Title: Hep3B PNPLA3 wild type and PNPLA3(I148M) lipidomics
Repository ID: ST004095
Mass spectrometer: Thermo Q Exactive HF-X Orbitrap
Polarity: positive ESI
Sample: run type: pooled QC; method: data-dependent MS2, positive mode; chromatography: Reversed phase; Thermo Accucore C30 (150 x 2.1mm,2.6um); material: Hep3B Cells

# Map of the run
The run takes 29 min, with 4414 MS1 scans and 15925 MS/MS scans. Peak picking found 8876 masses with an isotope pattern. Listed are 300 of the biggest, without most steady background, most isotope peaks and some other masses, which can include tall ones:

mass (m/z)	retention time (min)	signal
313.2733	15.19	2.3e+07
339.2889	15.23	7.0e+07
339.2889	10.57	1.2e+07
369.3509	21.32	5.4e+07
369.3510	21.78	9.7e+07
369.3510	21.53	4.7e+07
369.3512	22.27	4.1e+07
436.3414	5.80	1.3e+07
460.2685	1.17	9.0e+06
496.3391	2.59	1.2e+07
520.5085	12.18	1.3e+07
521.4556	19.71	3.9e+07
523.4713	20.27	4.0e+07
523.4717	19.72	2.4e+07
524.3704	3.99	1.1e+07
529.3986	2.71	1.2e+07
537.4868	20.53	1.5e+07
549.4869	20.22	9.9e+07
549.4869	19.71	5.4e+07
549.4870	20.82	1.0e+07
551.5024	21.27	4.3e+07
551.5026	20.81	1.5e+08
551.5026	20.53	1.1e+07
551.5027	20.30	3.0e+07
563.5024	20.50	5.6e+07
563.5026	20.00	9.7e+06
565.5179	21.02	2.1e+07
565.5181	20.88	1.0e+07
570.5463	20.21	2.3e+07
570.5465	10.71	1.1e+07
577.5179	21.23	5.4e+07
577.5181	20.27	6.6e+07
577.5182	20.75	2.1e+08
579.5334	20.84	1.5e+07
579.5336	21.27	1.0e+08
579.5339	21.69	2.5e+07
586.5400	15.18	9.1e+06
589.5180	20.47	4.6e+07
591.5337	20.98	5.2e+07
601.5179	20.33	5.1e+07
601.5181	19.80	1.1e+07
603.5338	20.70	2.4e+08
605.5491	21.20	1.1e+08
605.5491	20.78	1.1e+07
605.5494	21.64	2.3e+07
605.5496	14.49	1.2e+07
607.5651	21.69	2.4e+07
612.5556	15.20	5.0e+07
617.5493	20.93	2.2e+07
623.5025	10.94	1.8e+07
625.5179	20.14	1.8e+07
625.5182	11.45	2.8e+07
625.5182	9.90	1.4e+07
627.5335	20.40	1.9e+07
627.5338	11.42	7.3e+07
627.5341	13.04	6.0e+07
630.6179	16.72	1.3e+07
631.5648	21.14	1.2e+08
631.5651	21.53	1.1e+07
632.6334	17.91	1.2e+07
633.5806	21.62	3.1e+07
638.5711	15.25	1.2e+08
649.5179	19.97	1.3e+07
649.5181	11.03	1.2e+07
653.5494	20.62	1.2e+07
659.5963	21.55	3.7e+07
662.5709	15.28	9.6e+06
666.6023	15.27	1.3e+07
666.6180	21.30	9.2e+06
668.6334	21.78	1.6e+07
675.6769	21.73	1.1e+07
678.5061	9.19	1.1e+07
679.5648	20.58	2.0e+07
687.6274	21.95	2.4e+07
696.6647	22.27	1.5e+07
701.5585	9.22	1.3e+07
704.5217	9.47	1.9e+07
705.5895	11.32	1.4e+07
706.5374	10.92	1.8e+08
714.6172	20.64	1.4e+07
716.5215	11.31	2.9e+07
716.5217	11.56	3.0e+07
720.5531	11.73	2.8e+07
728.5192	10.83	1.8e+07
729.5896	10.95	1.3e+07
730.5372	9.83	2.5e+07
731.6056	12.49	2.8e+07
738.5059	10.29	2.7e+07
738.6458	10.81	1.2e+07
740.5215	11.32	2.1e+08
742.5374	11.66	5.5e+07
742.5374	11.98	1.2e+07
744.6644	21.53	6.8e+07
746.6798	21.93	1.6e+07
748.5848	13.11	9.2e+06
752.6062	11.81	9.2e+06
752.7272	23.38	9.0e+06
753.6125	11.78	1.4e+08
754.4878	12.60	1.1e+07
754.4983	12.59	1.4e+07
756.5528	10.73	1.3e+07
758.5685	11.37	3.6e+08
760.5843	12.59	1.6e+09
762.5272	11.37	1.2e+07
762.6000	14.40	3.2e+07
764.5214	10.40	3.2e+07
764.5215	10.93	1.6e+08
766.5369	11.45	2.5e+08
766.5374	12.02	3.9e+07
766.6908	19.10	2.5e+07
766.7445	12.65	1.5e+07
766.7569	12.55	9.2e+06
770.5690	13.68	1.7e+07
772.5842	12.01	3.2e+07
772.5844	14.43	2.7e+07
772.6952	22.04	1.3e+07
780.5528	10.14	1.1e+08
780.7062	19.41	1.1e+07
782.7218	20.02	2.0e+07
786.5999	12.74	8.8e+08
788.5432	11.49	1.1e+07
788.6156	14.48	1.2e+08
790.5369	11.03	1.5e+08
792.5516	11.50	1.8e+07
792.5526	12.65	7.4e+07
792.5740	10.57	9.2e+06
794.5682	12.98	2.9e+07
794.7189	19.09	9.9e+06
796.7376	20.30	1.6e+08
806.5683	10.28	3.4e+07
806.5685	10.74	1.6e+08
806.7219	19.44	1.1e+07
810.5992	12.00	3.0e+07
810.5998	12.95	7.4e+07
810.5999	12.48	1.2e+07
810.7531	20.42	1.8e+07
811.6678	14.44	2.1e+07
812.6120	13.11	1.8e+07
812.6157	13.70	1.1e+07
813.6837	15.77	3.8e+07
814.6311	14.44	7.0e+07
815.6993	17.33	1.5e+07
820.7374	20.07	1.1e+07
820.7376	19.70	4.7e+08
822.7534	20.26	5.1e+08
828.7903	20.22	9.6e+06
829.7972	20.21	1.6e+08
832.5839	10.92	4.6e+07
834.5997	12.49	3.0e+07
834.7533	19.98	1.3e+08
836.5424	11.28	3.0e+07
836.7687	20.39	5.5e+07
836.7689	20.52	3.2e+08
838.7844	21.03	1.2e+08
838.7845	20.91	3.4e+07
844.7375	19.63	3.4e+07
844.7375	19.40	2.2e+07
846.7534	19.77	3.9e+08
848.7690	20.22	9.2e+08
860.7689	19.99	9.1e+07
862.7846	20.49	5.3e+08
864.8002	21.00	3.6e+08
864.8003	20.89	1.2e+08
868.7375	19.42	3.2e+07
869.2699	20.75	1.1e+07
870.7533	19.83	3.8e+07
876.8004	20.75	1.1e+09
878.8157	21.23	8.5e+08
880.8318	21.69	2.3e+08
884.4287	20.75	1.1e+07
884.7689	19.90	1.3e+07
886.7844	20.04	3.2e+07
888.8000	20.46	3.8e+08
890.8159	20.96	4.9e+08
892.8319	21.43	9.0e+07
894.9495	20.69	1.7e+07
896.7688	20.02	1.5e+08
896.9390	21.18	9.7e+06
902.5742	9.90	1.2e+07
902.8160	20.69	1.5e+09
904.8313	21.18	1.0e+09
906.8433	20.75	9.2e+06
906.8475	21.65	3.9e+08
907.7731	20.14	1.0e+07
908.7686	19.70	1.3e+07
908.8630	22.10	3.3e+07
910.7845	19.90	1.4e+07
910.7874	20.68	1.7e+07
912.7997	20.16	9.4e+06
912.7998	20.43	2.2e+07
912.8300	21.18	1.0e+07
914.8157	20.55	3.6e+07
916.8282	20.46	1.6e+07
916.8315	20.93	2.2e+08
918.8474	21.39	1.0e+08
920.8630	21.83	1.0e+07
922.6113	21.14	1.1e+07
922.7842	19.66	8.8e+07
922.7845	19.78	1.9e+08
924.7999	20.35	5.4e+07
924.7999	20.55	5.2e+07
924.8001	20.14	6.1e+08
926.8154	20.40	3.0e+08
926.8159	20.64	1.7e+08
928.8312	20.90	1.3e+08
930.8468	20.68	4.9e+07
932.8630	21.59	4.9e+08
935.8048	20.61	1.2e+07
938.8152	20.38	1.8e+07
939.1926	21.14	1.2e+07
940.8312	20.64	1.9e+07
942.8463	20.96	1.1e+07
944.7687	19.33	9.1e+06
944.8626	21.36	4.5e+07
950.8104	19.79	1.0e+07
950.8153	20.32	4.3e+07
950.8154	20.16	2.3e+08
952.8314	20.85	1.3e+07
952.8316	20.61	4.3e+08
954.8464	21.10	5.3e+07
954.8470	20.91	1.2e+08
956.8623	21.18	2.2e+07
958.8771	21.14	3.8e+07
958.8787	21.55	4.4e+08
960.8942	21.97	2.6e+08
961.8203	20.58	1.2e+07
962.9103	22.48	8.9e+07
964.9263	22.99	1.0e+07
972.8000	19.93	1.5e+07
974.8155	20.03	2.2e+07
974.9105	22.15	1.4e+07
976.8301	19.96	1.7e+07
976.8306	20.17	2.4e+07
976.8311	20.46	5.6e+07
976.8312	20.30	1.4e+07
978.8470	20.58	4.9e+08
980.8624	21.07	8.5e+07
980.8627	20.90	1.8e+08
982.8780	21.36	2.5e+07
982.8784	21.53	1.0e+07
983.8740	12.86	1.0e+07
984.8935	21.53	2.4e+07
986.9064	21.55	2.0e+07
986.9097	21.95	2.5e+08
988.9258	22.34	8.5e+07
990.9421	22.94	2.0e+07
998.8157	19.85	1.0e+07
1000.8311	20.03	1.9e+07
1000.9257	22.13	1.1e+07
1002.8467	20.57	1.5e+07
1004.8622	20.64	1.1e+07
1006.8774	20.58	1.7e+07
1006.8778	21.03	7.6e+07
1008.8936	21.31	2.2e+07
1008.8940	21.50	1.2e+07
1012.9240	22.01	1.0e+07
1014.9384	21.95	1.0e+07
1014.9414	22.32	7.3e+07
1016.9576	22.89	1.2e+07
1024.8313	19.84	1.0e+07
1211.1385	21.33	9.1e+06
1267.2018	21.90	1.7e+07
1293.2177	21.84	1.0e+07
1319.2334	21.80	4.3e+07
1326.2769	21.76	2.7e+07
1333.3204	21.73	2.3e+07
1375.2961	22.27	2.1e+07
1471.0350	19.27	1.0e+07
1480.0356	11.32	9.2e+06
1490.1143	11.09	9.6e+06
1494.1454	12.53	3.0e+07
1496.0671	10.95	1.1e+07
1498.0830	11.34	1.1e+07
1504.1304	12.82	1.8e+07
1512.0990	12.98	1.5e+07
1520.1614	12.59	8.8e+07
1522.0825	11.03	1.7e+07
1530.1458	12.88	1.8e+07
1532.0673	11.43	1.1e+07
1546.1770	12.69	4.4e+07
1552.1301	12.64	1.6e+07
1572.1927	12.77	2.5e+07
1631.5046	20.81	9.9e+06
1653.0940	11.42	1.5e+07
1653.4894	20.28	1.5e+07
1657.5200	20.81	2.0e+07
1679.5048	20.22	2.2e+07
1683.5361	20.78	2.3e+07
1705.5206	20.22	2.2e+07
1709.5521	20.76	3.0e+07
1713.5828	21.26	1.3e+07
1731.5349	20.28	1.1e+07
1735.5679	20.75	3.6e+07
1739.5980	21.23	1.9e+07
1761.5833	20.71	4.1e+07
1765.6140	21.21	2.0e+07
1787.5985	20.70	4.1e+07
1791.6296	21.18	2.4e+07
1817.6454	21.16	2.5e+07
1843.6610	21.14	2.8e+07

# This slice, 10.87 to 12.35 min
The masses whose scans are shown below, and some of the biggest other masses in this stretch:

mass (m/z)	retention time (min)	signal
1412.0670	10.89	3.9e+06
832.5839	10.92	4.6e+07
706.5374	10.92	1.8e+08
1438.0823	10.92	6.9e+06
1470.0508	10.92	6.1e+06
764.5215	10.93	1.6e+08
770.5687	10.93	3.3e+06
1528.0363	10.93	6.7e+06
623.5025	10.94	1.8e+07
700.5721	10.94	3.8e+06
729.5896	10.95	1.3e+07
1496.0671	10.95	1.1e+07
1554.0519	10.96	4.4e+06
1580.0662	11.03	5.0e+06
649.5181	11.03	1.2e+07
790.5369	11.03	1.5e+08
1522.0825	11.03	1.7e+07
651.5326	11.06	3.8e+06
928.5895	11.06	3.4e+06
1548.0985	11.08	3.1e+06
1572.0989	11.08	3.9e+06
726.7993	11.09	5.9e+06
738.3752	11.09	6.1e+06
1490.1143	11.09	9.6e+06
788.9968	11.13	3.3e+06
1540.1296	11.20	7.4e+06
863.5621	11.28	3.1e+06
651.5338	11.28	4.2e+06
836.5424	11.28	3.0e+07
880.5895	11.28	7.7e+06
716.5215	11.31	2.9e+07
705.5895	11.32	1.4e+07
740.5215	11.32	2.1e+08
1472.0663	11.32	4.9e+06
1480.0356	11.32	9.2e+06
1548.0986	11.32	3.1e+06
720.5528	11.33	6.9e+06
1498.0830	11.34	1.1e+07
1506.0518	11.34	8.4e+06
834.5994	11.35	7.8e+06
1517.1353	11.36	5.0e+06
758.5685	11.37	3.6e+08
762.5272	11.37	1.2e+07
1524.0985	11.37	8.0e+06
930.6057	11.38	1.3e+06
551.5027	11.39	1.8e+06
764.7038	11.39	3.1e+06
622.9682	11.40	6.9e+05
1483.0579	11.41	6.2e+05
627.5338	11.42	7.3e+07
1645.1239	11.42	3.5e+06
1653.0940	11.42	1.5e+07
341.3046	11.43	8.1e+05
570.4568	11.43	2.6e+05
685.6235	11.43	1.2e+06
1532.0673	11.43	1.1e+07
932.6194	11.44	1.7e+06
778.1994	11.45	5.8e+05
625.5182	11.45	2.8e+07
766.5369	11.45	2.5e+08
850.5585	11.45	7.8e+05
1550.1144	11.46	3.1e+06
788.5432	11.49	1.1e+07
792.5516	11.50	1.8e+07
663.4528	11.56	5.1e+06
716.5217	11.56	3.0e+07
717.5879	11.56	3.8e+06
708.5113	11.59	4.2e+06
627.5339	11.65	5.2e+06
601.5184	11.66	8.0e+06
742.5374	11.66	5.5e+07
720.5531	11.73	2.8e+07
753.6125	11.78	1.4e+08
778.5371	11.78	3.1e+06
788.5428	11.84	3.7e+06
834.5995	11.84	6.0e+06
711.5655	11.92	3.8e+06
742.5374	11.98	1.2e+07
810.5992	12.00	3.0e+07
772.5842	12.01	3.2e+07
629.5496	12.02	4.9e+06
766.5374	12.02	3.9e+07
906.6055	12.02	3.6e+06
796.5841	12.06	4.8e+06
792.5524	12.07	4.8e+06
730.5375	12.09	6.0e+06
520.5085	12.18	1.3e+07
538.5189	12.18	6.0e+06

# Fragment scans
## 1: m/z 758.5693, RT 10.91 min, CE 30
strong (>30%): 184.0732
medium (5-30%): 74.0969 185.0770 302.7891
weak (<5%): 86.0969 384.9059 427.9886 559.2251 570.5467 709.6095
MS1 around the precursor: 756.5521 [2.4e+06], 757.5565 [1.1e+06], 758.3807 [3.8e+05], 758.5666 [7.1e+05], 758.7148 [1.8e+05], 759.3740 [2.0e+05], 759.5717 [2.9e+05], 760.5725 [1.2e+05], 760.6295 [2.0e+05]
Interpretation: PC 34:2, C42H80NO8P, [M+H]+; phosphatidylcholine by its class-specific fragments.
Peak formulas, by exact mass:
74.0969 C4H12N+
86.0969 C5H12N+
184.0732 C5H15NO4P+

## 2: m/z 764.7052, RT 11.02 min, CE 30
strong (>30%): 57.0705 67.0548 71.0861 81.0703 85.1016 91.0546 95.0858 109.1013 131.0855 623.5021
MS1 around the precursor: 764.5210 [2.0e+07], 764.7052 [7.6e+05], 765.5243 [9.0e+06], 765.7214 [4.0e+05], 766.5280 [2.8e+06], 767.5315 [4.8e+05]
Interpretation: No annotation. The spectrum may be mixed.

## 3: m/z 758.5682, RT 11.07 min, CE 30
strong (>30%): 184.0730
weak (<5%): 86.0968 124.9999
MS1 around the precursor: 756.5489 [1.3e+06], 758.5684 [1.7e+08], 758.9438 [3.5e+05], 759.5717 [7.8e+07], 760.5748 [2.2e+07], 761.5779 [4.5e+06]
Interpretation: Lipid PC 34:2 (C42H80NO8P, [M+H]+); chains and positions are not fixed. Estimated probability 0.99.
Peak formulas, by exact mass:
86.0968 C5H12N+
184.0730 C5H15NO4P+

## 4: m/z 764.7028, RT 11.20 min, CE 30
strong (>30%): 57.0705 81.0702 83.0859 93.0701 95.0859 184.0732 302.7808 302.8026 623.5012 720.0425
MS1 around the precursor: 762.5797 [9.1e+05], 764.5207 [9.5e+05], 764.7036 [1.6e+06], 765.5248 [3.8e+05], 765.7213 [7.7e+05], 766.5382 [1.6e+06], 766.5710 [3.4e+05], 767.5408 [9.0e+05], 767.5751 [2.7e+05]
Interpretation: Unassigned.

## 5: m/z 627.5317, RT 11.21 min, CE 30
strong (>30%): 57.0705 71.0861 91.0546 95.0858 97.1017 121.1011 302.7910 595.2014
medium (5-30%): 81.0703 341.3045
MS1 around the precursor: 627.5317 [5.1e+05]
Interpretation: No annotation.

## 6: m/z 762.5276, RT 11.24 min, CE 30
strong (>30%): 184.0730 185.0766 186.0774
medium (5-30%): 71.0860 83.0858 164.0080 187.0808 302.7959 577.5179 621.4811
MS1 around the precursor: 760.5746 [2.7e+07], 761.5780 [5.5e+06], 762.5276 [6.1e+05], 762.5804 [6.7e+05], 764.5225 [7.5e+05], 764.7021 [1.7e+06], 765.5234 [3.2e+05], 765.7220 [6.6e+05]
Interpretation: Lipid PS 34:1 (C40H76NO10P, [M+H]+); chains and positions are not fixed. Estimated probability 0.93.
Peak formulas, by exact mass:
71.0860 C5H11+
83.0858 C6H11+
184.0730 C5H15NO4P+
186.0774 C8H12NO4+

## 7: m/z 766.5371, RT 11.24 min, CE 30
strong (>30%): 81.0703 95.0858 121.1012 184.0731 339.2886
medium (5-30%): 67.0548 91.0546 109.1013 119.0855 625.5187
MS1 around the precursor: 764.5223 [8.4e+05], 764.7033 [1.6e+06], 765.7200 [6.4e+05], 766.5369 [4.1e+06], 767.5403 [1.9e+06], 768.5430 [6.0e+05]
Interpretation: Composition C43H77NO8P+; not identified further. Estimated probability 0.93.
Peak formulas, by exact mass:
67.0548 C5H7+
81.0703 C6H9+
91.0546 C7H7+
95.0858 C7H11+
109.1013 C8H13+
119.0855 C9H11+
121.1012 C9H13+
184.0731 C5H15NO4P+

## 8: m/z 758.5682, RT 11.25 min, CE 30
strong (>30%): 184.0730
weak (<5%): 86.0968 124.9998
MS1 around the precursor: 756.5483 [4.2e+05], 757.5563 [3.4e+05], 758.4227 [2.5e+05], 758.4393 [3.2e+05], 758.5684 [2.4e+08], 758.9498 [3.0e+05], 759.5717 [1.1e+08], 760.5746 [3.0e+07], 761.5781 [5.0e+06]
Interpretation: Lipid PC 34:2 (C42H80NO8P, [M+H]+); chains and positions are not fixed. Estimated probability 0.99.
Peak formulas, by exact mass:
86.0968 C5H12N+
184.0730 C5H15NO4P+

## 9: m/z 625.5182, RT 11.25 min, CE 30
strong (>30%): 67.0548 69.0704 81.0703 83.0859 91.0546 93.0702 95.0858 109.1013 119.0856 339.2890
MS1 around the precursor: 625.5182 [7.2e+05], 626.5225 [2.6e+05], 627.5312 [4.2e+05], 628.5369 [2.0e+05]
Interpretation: C41H69O4+; most likely C41H70O5 as [M+H-H2O]+. No structure assigned. Estimated probability 0.91. Class: Glycerolipids.
Peak formulas, by exact mass:
67.0548 C5H7+
69.0704 C5H9+
81.0703 C6H9+
83.0859 C6H11+
91.0546 C7H7+
93.0702 C7H9+
95.0858 C7H11+
109.1013 C8H13+
119.0856 C9H11+

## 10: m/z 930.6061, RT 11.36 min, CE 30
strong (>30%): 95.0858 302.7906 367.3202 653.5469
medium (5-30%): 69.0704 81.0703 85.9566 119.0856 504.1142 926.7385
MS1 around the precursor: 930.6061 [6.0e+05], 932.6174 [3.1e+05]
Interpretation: Best ion formula, uncertain: C49H89NO13P+. A better scan would help confirm this.

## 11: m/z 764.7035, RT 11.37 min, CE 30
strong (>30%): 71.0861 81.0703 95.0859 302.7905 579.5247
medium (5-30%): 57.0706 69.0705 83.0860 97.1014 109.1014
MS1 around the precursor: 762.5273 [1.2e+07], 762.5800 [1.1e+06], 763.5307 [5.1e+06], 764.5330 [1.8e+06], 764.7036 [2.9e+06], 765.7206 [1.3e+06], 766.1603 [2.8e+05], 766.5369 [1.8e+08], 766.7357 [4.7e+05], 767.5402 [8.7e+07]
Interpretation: Unassigned.

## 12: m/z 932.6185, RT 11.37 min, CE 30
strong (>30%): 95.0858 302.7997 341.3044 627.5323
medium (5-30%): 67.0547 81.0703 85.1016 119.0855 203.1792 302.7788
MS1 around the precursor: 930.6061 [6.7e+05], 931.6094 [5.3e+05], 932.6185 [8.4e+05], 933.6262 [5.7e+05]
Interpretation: Not annotated.

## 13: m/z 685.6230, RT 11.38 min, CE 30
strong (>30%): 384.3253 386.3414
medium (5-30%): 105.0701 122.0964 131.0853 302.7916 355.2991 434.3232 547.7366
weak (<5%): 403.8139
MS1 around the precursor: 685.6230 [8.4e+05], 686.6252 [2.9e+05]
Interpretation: No annotation.

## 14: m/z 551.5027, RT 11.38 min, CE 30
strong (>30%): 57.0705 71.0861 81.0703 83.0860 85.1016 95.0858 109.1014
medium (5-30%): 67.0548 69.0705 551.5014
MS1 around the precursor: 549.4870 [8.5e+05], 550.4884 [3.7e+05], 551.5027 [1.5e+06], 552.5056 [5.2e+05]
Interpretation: Best ion formula, uncertain: C35H67O4+.
Peak formulas, by exact mass:
57.0705 C4H9+
67.0548 C5H7+
69.0705 C5H9+
71.0861 C5H11+
81.0703 C6H9+
83.0860 C6H11+
85.1016 C6H13+
95.0858 C7H11+
109.1014 C8H13+
551.5014 precursor

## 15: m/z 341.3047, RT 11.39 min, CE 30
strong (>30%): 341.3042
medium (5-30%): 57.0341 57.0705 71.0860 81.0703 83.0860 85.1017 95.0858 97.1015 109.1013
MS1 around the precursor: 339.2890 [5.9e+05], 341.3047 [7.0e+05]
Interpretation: Likely the lipid MG 18:0 (C21H42O4, [M+H-H2O]+). Estimated probability 0.88.
Peak formulas, by exact mass:
57.0341 C3H5O+
57.0705 C4H9+
71.0860 C5H11+
81.0703 C6H9+
83.0860 C6H11+
85.1017 C6H13+
95.0858 C7H11+
97.1015 C7H13+
109.1013 C8H13+
341.3042 precursor

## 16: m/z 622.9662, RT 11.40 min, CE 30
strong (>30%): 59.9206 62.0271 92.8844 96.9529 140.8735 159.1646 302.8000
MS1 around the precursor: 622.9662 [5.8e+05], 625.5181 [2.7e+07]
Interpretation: Reads as inorganic or metal-containing ion. Estimated probability 0.65.

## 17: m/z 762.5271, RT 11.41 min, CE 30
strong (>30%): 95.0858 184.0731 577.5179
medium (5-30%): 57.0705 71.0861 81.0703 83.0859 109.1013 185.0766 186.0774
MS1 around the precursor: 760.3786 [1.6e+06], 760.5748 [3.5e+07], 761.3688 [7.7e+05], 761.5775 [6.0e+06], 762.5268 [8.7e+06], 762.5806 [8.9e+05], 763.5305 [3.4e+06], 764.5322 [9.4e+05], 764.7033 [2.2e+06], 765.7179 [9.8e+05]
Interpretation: [M+H]+ of PS 34:1, C40H76NO10P (rule-based lipid annotation).
Peak formulas, by exact mass:
57.0705 C4H9+
71.0861 C5H11+
81.0703 C6H9+
83.0859 C6H11+
95.0858 C7H11+
109.1013 C8H13+
186.0774 C8H12NO4+

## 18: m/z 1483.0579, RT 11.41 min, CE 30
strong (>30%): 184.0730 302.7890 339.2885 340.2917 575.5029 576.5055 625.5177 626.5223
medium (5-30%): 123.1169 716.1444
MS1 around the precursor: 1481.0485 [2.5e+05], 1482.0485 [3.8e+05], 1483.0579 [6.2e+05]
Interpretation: Unassigned.

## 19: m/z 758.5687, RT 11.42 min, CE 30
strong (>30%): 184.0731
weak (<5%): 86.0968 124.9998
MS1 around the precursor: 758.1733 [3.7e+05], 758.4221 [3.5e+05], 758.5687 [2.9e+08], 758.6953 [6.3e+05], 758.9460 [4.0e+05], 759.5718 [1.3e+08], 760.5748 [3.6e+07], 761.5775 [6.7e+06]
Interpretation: Lipid PC 34:2 (C42H80NO8P, [M+H]+); chains and positions are not fixed. Estimated probability 0.99.
Peak formulas, by exact mass:
184.0731 C5H15NO4P+

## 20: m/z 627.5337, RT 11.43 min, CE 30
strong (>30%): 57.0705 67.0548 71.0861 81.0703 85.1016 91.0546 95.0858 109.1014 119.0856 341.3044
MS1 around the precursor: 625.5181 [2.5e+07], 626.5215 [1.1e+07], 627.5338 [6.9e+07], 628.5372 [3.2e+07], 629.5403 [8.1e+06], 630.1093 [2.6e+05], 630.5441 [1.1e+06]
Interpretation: Best ion formula, uncertain: C41H71O4+. Estimated probability 0.51.
Peak formulas, by exact mass:
57.0705 C4H9+
67.0548 C5H7+
71.0861 C5H11+
81.0703 C6H9+
85.1016 C6H13+
91.0546 C7H7+
95.0858 C7H11+
109.1014 C8H13+
119.0856 C9H11+

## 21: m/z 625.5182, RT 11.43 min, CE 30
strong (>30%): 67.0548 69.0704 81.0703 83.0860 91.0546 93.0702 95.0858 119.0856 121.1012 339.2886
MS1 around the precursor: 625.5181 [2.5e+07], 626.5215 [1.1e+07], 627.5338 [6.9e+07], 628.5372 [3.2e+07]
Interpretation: Composition C41H69O4+; not identified further. Estimated probability 0.99.
Peak formulas, by exact mass:
67.0548 C5H7+
69.0704 C5H9+
81.0703 C6H9+
83.0860 C6H11+
91.0546 C7H7+
93.0702 C7H9+
95.0858 C7H11+
119.0856 C9H11+
121.1012 C9H13+

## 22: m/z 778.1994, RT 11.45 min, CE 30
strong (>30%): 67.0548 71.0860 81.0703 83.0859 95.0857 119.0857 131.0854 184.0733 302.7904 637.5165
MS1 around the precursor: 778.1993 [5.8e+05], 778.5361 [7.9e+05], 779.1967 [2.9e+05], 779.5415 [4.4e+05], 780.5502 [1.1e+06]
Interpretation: No annotation. The spectrum may be mixed.

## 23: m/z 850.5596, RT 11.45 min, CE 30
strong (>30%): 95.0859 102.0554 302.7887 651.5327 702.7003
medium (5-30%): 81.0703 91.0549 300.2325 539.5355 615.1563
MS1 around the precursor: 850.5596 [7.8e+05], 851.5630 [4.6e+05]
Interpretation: Not annotated.

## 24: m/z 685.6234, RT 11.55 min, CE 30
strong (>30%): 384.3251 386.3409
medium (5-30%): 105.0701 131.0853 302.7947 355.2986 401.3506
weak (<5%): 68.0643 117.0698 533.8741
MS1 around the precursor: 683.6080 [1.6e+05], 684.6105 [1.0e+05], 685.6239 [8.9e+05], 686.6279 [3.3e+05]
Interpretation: Best ion formula, uncertain: C44H81N2O3+.

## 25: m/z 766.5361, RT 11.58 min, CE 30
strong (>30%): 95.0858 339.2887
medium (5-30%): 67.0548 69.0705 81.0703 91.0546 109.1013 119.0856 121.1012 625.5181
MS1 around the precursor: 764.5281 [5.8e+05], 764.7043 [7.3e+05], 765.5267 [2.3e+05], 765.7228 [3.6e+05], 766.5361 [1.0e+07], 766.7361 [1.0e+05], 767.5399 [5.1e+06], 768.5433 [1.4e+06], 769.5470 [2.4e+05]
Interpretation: Composition C43H77NO8P+; not identified further. Estimated probability 0.99.
Peak formulas, by exact mass:
67.0548 C5H7+
69.0705 C5H9+
81.0703 C6H9+
91.0546 C7H7+
95.0858 C7H11+
109.1013 C8H13+
119.0856 C9H11+
121.1012 C9H13+

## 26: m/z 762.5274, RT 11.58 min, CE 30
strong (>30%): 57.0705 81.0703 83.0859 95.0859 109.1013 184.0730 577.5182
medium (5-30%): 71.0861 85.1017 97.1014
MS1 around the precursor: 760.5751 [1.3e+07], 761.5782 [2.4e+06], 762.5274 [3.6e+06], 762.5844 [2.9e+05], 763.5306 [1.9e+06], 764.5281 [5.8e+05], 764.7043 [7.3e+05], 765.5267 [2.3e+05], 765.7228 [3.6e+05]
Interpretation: [M+H]+ of PS 34:1, C40H76NO10P (rule-based lipid annotation).
Peak formulas, by exact mass:
57.0705 C4H9+
71.0861 C5H11+
81.0703 C6H9+
83.0859 C6H11+
85.1017 C6H13+
95.0859 C7H11+
97.1014 C7H13+
109.1013 C8H13+

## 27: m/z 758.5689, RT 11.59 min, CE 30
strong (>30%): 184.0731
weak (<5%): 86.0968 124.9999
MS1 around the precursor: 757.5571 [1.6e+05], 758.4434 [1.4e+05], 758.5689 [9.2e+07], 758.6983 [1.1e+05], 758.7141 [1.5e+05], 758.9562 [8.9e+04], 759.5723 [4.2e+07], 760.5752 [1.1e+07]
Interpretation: Lipid PC 34:2 (C42H80NO8P, [M+H]+); chains and positions are not fixed. Estimated probability 0.99.
Peak formulas, by exact mass:
184.0731 C5H15NO4P+

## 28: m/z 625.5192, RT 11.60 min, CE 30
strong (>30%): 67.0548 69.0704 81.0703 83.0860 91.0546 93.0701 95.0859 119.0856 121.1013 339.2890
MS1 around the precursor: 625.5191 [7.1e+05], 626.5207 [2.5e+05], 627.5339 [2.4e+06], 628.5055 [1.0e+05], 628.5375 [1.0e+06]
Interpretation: C41H69O4+; most likely C41H70O5 as [M+H-H2O]+. No structure assigned. Estimated probability 0.91.
Peak formulas, by exact mass:
67.0548 C5H7+
69.0704 C5H9+
81.0703 C6H9+
83.0860 C6H11+
91.0546 C7H7+
93.0701 C7H9+
95.0859 C7H11+
119.0856 C9H11+
121.1013 C9H13+

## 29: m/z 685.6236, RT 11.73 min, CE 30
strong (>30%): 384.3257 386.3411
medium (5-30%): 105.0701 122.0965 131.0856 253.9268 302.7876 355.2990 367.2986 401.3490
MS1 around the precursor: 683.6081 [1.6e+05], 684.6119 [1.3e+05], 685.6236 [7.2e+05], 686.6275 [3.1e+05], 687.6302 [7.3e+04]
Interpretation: Best ion formula, uncertain: C44H81N2O3+.

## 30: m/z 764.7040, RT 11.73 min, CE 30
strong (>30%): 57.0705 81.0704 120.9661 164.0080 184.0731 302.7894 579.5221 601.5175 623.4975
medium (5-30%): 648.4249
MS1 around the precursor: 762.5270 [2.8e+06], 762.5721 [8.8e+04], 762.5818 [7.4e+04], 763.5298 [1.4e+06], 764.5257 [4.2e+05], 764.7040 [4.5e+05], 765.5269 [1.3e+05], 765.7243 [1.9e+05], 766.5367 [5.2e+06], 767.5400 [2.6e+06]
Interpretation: No confident match or formula.

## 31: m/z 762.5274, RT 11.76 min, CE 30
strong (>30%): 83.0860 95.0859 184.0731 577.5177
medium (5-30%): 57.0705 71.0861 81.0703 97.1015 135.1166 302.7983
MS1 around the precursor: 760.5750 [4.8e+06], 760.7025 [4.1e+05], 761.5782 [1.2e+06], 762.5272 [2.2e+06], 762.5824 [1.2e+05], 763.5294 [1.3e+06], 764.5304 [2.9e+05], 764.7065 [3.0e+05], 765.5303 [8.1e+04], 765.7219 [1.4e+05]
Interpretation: [M+H]+ of PS 34:1, C40H76NO10P (rule-based lipid annotation). Sum composition; the individual chains are not resolved.
Peak formulas, by exact mass:
57.0705 C4H9+
71.0861 C5H11+
81.0703 C6H9+
83.0860 C6H11+
95.0859 C7H11+
97.1015 C7H13+
135.1166 C10H15+

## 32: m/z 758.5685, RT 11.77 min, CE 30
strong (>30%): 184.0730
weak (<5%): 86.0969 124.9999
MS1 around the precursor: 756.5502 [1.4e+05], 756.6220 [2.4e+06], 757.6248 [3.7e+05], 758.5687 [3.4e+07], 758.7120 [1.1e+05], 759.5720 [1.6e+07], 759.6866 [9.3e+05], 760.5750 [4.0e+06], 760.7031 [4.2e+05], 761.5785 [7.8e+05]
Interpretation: Lipid PC 34:2 (C42H80NO8P, [M+H]+); chains and positions are not fixed. Estimated probability 0.99.
Peak formulas, by exact mass:
86.0969 C5H12N+
184.0730 C5H15NO4P+

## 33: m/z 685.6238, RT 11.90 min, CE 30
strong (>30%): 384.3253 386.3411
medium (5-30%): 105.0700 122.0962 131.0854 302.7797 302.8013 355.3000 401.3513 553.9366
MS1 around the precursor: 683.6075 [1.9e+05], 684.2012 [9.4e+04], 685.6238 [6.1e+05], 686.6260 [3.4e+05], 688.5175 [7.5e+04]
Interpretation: Candidate ion formulas, none certain: C42H86O4P+, score 0.27.

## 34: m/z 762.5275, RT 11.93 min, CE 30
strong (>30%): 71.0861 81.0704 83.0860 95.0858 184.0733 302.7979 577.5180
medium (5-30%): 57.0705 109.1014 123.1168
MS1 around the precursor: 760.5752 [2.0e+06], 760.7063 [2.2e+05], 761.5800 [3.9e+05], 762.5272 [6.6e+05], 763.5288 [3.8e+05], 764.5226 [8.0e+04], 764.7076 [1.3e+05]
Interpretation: PS 34:1, C40H76NO10P, [M+H]+; phosphatidylserine by its class-specific fragments.
Peak formulas, by exact mass:
57.0705 C4H9+
71.0861 C5H11+
81.0704 C6H9+
83.0860 C6H11+
95.0858 C7H11+
109.1014 C8H13+
123.1168 C9H15+

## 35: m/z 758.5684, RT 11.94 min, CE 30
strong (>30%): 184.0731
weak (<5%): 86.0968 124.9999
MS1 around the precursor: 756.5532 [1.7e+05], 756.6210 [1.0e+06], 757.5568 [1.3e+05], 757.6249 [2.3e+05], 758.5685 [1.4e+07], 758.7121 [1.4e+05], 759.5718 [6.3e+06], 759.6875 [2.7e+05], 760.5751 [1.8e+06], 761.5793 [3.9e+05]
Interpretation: Lipid PC 34:2 (C42H80NO8P, [M+H]+); chains and positions are not fixed. Estimated probability 0.99.
Peak formulas, by exact mass:
86.0968 C5H12N+
184.0731 C5H15NO4P+

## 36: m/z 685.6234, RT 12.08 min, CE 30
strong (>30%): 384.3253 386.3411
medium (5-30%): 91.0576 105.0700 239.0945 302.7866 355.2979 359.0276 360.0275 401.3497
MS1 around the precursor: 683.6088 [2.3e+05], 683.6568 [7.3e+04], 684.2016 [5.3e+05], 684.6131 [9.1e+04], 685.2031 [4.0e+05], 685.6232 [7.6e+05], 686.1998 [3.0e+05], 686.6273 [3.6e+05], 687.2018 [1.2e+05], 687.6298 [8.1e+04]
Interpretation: No confident match or formula.

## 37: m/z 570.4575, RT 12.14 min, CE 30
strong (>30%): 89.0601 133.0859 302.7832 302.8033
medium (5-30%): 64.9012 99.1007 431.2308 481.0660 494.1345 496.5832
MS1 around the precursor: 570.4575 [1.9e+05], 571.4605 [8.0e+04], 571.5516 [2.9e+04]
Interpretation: Unknown.

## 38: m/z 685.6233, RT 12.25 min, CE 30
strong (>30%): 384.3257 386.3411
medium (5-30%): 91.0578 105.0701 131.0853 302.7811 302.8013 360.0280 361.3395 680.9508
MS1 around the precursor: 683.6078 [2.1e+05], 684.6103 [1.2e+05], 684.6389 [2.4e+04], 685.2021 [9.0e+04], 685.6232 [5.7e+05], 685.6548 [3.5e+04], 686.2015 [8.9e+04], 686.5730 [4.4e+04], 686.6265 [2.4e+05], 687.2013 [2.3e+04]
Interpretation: No confident match or formula.

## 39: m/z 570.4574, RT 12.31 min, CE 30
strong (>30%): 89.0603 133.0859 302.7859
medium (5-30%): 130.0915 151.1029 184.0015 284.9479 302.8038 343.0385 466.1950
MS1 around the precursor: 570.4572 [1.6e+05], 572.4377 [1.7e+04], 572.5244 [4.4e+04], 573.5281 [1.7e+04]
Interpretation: No annotation.

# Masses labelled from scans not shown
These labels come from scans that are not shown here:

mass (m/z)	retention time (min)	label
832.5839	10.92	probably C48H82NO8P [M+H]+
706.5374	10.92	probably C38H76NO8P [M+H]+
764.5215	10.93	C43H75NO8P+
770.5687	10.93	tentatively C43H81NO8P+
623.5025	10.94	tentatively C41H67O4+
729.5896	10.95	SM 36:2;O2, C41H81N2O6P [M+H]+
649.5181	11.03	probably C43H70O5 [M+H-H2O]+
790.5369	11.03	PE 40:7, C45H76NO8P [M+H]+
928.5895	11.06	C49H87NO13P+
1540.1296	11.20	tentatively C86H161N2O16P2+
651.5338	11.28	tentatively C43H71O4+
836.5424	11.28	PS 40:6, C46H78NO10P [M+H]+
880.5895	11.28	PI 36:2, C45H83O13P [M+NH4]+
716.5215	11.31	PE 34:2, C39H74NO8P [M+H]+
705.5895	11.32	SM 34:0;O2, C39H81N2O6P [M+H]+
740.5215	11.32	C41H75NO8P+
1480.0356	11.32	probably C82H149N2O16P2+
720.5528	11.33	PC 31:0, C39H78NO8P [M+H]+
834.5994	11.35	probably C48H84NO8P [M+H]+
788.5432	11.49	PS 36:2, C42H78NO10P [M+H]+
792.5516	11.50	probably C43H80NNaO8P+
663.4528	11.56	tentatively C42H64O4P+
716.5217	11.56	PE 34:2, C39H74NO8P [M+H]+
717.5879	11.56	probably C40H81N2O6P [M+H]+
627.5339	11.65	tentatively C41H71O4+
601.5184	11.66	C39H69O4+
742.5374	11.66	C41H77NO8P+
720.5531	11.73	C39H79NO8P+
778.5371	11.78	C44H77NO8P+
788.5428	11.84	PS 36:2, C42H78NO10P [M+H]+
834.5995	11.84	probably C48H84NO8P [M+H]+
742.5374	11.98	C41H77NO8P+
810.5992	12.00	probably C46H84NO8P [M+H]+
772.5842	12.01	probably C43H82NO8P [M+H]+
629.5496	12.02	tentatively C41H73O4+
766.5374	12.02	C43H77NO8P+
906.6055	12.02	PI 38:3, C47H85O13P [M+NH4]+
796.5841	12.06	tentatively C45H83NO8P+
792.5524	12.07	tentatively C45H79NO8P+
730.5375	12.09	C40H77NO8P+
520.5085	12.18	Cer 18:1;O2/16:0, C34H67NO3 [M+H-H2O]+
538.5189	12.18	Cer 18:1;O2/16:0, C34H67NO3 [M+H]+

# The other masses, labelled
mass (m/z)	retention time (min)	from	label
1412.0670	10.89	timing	probably [2M+H]+ of the molecule that gives 706.5374 (C38H76NO8P)
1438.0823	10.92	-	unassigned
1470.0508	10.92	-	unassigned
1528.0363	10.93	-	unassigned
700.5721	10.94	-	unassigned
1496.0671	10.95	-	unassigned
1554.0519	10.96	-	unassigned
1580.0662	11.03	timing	probably [2M+H]+ of the molecule that gives 790.5369 (PE 40:7)
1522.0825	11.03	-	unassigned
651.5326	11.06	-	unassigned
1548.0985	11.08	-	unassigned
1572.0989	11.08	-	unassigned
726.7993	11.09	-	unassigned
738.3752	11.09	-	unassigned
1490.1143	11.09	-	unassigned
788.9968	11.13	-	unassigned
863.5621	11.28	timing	probably [M+H]+ of the molecule that gives 880.5895 (PI 36:2)
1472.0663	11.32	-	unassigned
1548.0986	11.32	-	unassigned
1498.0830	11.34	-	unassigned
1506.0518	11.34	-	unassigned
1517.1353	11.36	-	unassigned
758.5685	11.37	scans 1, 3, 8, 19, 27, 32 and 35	PC 34:2, C42H80NO8P [M+H]+
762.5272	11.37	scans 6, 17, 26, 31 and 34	PS 34:1, C40H76NO10P [M+H]+
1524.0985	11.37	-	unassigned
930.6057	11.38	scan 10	tentatively C49H89NO13P+
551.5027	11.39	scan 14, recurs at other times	tentatively C35H67O4+ (perhaps background, or a peak's tail)
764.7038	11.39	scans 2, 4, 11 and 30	unassigned
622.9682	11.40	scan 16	probably an inorganic or metal-containing ion
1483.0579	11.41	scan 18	unassigned
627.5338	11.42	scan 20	tentatively C41H71O4+
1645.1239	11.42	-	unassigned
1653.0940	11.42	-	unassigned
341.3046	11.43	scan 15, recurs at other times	likely MG 18:0, C21H42O4 [M+H-H2O]+ (perhaps background, or a peak's tail)
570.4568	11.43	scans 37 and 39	unassigned
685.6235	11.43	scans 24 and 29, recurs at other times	tentatively C44H81N2O3+ (perhaps background, or a peak's tail)
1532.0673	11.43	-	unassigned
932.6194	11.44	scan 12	unassigned
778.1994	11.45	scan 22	unassigned
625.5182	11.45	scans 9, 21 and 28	probably C41H70O5 [M+H-H2O]+
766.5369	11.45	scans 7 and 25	C43H77NO8P+
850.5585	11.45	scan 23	unassigned
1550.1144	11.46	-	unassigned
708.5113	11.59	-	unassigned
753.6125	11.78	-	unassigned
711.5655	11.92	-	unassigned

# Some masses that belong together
- At 10.92 min, 2 masses probably come from one molecule, C38H76NO8P: 706.5374 [M+H]+ and 1412.0670 [2M+H]+.
- At 11.03 min, 2 masses probably come from one molecule, PE 40:7 (C45H76NO8P): 790.5369 [M+H]+ and 1580.0662 [2M+H]+.
- At 11.28 min, 2 masses probably come from one molecule, PI 36:2 (C45H83O13P): 880.5895 [M+NH4]+ and 863.5621 [M+H]+.